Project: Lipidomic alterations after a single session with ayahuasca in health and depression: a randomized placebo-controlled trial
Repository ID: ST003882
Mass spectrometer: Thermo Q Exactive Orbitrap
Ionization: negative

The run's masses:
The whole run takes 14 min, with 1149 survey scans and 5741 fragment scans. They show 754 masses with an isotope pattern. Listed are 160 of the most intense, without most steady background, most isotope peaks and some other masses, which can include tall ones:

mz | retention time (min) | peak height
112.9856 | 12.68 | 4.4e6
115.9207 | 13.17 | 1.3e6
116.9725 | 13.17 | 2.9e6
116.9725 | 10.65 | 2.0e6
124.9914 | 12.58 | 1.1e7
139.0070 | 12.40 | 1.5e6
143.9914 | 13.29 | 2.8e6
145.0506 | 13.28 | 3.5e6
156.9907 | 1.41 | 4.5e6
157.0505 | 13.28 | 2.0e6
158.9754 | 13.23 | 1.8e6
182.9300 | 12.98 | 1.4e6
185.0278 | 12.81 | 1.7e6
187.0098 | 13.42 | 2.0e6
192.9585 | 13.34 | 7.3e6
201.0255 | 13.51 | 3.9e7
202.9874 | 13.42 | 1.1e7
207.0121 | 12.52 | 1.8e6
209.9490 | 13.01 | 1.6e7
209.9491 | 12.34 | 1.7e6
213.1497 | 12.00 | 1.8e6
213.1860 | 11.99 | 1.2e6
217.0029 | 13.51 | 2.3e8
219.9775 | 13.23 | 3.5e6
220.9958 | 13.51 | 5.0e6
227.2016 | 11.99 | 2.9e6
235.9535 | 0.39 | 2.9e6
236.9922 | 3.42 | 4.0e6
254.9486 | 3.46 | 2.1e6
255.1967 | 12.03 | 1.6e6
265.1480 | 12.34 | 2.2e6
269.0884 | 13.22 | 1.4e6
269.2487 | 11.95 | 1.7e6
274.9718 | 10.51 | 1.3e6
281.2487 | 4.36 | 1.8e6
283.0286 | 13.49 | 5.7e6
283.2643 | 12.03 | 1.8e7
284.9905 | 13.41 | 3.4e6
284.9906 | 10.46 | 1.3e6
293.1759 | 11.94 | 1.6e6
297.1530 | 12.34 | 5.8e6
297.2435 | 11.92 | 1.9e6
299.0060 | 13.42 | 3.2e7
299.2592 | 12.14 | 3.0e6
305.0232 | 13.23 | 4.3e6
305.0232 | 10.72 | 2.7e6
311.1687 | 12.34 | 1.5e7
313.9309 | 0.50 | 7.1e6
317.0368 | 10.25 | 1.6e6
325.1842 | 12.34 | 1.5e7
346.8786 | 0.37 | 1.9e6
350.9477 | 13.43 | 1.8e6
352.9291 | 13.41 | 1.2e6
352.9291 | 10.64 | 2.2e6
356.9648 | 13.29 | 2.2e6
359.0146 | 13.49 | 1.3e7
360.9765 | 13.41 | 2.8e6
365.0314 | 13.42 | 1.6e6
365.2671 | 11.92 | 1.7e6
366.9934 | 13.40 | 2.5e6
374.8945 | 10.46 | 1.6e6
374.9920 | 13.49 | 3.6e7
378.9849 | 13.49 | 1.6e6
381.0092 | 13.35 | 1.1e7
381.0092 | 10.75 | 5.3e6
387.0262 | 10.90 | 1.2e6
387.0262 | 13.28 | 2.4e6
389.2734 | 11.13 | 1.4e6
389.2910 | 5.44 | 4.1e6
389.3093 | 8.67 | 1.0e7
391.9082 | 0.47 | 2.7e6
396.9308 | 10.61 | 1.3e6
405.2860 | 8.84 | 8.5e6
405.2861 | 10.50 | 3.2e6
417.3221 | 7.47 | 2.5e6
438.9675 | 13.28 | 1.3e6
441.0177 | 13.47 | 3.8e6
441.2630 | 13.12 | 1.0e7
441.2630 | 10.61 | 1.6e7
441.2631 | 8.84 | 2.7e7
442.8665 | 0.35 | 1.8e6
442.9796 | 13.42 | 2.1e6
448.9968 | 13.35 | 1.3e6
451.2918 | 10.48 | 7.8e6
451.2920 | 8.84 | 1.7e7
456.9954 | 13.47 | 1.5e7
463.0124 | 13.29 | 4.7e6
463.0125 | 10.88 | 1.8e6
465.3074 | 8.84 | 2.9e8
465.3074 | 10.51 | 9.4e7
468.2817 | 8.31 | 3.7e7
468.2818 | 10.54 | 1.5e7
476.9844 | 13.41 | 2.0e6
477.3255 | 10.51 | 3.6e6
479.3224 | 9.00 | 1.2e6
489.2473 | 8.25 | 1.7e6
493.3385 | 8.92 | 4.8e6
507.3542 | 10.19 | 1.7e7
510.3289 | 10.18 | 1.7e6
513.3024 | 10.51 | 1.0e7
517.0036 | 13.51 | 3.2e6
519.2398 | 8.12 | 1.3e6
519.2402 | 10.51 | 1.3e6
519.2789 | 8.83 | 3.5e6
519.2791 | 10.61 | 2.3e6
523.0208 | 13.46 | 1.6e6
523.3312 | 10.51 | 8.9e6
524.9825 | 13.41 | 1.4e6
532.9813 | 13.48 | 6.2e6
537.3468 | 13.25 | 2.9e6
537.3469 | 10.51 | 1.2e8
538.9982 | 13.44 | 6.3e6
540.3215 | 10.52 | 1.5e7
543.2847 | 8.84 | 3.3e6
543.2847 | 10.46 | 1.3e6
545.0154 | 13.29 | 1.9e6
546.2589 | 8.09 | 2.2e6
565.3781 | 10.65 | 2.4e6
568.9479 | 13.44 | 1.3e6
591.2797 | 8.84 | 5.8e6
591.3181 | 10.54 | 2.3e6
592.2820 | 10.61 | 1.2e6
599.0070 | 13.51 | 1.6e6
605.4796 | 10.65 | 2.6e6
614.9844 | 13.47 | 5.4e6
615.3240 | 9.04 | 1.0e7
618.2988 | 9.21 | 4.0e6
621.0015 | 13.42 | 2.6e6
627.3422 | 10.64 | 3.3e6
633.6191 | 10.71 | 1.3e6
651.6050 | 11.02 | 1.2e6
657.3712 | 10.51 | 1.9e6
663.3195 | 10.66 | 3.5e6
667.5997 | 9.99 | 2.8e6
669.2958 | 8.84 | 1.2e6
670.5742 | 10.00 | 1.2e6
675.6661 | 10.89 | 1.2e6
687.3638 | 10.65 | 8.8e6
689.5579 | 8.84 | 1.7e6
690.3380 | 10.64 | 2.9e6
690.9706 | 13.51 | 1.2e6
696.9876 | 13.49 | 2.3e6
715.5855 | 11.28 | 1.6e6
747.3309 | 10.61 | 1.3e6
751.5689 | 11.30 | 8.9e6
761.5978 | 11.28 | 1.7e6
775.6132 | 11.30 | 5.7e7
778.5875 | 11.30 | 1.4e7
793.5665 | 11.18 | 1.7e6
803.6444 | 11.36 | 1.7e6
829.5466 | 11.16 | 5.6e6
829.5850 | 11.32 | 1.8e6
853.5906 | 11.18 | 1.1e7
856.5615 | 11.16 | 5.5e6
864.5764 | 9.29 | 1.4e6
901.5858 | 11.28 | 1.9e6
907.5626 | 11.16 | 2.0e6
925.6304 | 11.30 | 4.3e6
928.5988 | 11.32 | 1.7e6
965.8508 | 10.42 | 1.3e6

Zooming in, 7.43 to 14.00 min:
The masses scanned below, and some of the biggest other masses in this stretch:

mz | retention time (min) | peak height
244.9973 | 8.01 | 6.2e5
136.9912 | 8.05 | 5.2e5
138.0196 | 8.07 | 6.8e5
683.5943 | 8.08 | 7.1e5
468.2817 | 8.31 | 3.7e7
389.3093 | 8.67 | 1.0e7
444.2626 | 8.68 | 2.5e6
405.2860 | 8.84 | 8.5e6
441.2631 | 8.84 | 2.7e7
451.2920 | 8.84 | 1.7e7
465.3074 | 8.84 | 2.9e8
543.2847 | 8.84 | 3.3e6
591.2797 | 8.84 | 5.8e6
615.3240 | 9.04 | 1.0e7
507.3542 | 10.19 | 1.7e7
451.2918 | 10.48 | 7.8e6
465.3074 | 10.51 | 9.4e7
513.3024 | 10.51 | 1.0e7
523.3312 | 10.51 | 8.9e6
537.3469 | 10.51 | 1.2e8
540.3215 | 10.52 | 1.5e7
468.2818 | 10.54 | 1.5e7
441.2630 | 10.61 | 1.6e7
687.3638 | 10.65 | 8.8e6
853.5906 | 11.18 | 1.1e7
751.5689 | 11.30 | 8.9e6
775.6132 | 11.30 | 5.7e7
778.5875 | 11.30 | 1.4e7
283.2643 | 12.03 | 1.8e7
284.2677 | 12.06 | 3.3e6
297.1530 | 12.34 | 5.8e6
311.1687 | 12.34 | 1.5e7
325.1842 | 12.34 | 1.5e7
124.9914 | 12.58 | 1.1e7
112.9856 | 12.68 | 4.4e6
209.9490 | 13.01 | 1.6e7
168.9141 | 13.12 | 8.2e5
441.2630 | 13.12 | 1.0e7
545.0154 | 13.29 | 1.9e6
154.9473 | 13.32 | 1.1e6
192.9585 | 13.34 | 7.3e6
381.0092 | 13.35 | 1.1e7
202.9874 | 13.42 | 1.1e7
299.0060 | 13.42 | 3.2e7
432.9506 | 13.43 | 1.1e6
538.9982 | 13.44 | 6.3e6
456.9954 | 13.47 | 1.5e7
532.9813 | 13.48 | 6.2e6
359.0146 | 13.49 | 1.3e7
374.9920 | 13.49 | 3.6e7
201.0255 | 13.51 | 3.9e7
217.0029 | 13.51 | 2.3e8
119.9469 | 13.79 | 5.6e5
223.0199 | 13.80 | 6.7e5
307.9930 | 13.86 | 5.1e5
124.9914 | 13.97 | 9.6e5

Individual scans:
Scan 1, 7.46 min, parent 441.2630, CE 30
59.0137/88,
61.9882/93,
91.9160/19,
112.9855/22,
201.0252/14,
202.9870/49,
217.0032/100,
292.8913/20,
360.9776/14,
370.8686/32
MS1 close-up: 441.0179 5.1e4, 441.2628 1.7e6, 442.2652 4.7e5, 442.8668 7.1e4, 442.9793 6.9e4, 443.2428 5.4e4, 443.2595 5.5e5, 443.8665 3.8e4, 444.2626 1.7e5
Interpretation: Fragments with one fitting formula: 59.0137 C2H3O2-.

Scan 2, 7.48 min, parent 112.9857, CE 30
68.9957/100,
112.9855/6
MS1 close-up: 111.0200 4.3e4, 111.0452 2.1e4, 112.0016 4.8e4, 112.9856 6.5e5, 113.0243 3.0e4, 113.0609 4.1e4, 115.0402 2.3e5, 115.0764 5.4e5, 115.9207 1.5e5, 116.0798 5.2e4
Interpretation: Tentatively Trifluoroacetic acid, O=C(O)C(F)(F)F (C2HF3O2, [M-H]-). Likely class: Carboxylic acids and derivatives.
Possible structures for C2HF3O2 [M-H]- (probability): Trifluoroacetic acid, O=C(O)C(F)(F)F (65%); 2,2-difluoro-2-hydroxyacetyl fluoride, O=C(F)C(O)(F)F (8%); difluoromethyl carbonofluoridate, O=C(F)OC(F)F (3%); other (24%)
Peak formulas, by exact mass: 68.9957 CF3- (CO2 lost); 112.9855 precursor

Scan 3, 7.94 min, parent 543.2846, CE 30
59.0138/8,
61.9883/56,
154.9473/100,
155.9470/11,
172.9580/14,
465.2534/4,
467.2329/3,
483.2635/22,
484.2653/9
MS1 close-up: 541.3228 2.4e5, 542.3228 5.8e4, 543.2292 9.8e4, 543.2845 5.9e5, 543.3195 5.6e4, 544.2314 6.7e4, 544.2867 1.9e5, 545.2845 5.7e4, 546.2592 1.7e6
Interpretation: Losses from the precursor: C2H4O2 to 483.2635. Fragments with one fitting formula: 59.0138 C2H3O2-.

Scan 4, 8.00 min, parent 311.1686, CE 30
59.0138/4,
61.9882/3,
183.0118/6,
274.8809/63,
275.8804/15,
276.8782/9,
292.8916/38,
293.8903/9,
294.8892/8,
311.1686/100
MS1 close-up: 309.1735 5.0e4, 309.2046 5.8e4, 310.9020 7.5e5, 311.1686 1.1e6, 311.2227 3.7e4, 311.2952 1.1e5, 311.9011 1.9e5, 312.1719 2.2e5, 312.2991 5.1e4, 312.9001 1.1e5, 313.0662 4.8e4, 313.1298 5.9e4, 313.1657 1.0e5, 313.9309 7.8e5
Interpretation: Likely formula C17H28O3S ([M-H]-, ion C17H27O3S-). Some main peaks are unassigned, so the spectrum may be mixed. The spectrum may be mixed.

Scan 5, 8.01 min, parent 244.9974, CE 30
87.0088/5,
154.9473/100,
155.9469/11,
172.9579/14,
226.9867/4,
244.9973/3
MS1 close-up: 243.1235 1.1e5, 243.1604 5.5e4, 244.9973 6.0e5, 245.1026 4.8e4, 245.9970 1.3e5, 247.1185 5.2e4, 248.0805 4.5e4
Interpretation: Reads as inorganic or metal-containing ion.

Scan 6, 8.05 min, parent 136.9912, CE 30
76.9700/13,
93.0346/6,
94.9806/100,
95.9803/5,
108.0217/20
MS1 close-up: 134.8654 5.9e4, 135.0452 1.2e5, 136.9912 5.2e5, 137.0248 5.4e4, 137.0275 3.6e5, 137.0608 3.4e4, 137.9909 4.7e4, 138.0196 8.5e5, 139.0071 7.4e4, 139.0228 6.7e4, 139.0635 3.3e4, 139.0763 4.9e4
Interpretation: Reads as inorganic or metal-containing ion.

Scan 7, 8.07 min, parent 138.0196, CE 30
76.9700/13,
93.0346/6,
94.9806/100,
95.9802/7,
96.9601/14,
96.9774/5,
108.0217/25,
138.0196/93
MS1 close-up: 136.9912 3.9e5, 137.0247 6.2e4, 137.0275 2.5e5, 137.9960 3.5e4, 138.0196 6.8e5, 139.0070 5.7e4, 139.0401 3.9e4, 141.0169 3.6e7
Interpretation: Ion formula C6H4NO3-; adduct and structure open. Some main peaks are unassigned, so the spectrum may be mixed.

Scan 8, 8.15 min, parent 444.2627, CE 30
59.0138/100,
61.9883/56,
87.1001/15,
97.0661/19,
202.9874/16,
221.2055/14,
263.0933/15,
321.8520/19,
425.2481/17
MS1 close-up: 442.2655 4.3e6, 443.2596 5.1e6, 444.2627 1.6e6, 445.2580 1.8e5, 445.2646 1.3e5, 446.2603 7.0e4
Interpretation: Fragments with one fitting formula: 97.0661 C6H9O-, 59.0138 C2H3O2-.

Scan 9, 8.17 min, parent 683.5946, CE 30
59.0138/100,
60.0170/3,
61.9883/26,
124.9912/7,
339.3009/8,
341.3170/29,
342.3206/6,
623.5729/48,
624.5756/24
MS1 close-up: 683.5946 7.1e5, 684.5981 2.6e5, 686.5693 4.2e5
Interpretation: Losses from the precursor: C2H4O2 to 623.5729. Tentative formulas, best first: C40H79N2O6- 0.79. If C40H79N2O6-: peaks explained: 623.5729 C38H75N2O4-, 341.3170 C20H41N2O2-, 339.3009 C20H39N2O2-, 59.0138 C2H3O2-.

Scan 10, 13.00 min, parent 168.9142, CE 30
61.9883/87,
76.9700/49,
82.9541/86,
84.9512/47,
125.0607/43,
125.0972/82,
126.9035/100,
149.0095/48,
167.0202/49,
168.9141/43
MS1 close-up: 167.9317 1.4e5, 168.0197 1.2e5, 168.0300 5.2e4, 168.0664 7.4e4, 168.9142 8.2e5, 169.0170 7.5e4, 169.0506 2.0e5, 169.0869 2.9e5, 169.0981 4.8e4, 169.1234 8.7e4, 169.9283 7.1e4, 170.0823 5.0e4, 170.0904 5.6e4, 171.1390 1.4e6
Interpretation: Losses from the precursor: C2H2O to 126.9035.

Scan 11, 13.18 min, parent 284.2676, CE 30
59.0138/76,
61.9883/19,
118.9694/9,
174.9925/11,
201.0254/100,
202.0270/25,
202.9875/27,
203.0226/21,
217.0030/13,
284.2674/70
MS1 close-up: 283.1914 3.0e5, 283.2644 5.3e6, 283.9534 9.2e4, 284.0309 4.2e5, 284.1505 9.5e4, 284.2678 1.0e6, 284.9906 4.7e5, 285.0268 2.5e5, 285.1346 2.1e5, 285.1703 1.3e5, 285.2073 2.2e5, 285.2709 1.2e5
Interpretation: Ion formula C18H35O2-; adduct and structure open. The selected precursor is its M+1 isotope peak. The spectrum may be mixed.

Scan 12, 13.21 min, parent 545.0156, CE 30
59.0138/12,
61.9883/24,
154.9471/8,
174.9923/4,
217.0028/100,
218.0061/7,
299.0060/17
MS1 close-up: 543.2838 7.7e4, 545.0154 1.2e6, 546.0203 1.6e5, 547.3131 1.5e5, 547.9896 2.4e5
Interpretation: Fragments with one fitting formula: 59.0138 C2H3O2-. Tentative formulas, best first: C12H22N2O16PS2- 0.25.

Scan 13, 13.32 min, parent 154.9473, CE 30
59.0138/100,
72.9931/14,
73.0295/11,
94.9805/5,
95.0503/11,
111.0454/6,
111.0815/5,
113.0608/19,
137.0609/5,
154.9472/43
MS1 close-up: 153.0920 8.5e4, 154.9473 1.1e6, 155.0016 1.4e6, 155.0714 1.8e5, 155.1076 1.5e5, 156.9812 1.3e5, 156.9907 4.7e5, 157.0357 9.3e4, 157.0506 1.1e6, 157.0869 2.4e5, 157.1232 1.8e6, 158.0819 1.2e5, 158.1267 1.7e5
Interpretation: Not annotated. The spectrum may be mixed.

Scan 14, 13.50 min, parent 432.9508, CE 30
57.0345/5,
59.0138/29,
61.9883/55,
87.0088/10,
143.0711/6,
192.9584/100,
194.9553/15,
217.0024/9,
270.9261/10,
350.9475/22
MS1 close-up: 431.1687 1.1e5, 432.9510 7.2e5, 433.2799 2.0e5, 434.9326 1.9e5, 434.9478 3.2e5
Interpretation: Fragments with one fitting formula: 143.0711 C7H11O3-, 87.0088 C3H3O3-, 59.0138 C2H3O2-, 57.0345 C3H5O-.

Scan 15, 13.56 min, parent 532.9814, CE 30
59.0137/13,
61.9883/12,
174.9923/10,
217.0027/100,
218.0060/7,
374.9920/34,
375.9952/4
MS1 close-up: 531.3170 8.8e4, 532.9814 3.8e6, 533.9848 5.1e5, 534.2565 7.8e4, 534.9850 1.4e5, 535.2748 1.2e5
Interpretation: Fragments with one fitting formula: 59.0137 C2H3O2-. Tentative formulas, best first: C17H13N2O14S2- 0.09.

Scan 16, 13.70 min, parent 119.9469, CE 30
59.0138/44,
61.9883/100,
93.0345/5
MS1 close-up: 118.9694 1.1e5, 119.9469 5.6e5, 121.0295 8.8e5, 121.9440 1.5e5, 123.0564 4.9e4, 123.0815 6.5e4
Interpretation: Unassigned.

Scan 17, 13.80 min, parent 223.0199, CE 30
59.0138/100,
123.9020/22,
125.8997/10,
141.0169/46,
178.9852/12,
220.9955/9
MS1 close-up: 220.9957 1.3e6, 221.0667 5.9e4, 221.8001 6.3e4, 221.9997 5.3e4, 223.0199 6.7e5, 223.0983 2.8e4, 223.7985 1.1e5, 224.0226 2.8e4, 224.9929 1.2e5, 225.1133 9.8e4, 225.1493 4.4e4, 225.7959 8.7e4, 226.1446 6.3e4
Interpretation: Probably not a sample metabolite as such: salt cluster ion, C6H9O6Na2-.

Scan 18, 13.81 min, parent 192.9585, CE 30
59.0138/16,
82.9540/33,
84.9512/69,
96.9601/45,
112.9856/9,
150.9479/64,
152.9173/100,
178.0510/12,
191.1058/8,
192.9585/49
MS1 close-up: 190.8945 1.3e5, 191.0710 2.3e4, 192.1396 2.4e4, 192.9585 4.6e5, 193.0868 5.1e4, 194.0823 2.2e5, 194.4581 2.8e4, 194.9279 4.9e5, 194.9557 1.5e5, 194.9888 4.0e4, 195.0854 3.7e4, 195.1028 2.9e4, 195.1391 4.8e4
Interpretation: Reads as inorganic or metal-containing ion.

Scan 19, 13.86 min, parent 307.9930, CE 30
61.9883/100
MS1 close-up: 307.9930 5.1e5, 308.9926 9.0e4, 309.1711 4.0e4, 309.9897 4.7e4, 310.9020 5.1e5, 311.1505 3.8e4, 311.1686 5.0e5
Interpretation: Tentative formulas, best first: C13H11BrNO3- 0.10.

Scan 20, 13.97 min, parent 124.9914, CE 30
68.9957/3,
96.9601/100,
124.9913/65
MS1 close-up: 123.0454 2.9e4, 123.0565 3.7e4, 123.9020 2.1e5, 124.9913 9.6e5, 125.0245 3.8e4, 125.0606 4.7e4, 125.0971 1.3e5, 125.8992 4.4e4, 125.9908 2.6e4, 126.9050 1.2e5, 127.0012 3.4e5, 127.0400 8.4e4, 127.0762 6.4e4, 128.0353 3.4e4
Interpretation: [M-H]- of C2H6O4S, probably Ethyl sulfate, CCOS(=O)(=O)O. Likely class: Organic sulfuric acids and derivatives.
Possible structures for C2H6O4S [M-H]- (probability): Ethyl sulfate, CCOS(=O)(=O)O (88%); other (12%)
Peak formulas, by exact mass: 96.9601 HO4S- hydrogen sulfate; 124.9913 precursor

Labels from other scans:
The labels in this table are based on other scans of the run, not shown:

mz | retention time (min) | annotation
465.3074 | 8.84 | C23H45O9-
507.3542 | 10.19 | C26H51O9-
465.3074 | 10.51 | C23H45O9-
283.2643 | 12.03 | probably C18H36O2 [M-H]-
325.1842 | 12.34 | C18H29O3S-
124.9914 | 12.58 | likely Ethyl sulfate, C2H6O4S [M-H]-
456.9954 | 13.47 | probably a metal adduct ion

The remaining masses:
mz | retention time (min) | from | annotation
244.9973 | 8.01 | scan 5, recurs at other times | probably an inorganic or metal-containing ion (perhaps background, or a peak's tail)
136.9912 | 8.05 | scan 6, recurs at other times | probably an inorganic or metal-containing ion (perhaps background, or a peak's tail)
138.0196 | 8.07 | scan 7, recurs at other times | probably C6H4NO3- (the spectrum may be mixed) (perhaps background, or a peak's tail)
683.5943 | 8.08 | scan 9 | unlabelled
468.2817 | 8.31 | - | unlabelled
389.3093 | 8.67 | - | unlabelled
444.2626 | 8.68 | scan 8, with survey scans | probably an isotope peak of 441.2631
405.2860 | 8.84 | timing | probably [M-H]- of the molecule that gives 465.3074 (C21H42O7)
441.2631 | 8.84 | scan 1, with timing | probably [M+Cl]- of the molecule that gives 465.3074 (C21H42O7)
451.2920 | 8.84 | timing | probably [M+HCOO]- of the molecule that gives 465.3074 (C21H42O7)
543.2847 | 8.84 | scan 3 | unlabelled
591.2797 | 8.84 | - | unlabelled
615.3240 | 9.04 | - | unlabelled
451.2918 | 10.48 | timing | probably [M+HCOO]- of the molecule that gives 465.3074 (C21H42O7)
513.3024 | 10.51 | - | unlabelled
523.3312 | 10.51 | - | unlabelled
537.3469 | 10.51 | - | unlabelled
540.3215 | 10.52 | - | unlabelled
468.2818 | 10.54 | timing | probably [M+NO3]- of the molecule that gives 465.3074 (C21H42O7)
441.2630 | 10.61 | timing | probably [M+Cl]- of the molecule that gives 465.3074 (C21H42O7)
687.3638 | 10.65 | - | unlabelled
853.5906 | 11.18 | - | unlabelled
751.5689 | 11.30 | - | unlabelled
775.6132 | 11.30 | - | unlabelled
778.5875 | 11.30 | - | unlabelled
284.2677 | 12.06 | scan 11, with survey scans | probably an isotope peak of 283.2643
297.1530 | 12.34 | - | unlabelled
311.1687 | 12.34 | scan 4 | probably C17H28O3S [M-H]- (the spectrum may be mixed)
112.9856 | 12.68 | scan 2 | tentatively Trifluoroacetic acid, C2HF3O2 [M-H]-, usually a lab contaminant
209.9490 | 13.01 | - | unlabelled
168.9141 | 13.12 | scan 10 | unlabelled
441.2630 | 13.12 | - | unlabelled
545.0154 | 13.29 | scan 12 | unlabelled
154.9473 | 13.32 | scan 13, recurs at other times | unlabelled (perhaps background, or a peak's tail)
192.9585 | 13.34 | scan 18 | probably an inorganic or metal-containing ion
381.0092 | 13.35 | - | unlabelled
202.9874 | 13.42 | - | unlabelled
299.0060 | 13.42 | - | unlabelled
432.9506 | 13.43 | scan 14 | unlabelled
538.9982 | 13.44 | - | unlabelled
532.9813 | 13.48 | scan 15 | unlabelled
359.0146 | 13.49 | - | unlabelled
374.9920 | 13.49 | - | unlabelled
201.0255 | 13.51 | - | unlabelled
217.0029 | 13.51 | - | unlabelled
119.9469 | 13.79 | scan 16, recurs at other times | unlabelled (perhaps background, or a peak's tail)
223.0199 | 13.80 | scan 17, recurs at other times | probably a salt cluster ion (perhaps background, or a peak's tail)
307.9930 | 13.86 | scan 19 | unlabelled
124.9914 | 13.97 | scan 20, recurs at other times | likely Ethyl sulfate, C2H6O4S [M-H]- (perhaps background, or a peak's tail)

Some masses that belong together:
- At 8.84 min, 4 masses probably come from one molecule, C21H42O7: 465.3074 [M+CH3COO]-, 405.2860 [M-H]-, 451.2920 [M+HCOO]- and 441.2631 [M+Cl]-.
- At 10.51 min, 4 masses probably come from one molecule, C21H42O7: 465.3074 [M+CH3COO]-, 451.2918 [M+HCOO]-, 441.2630 [M+Cl]- and 468.2818 [M+NO3]-.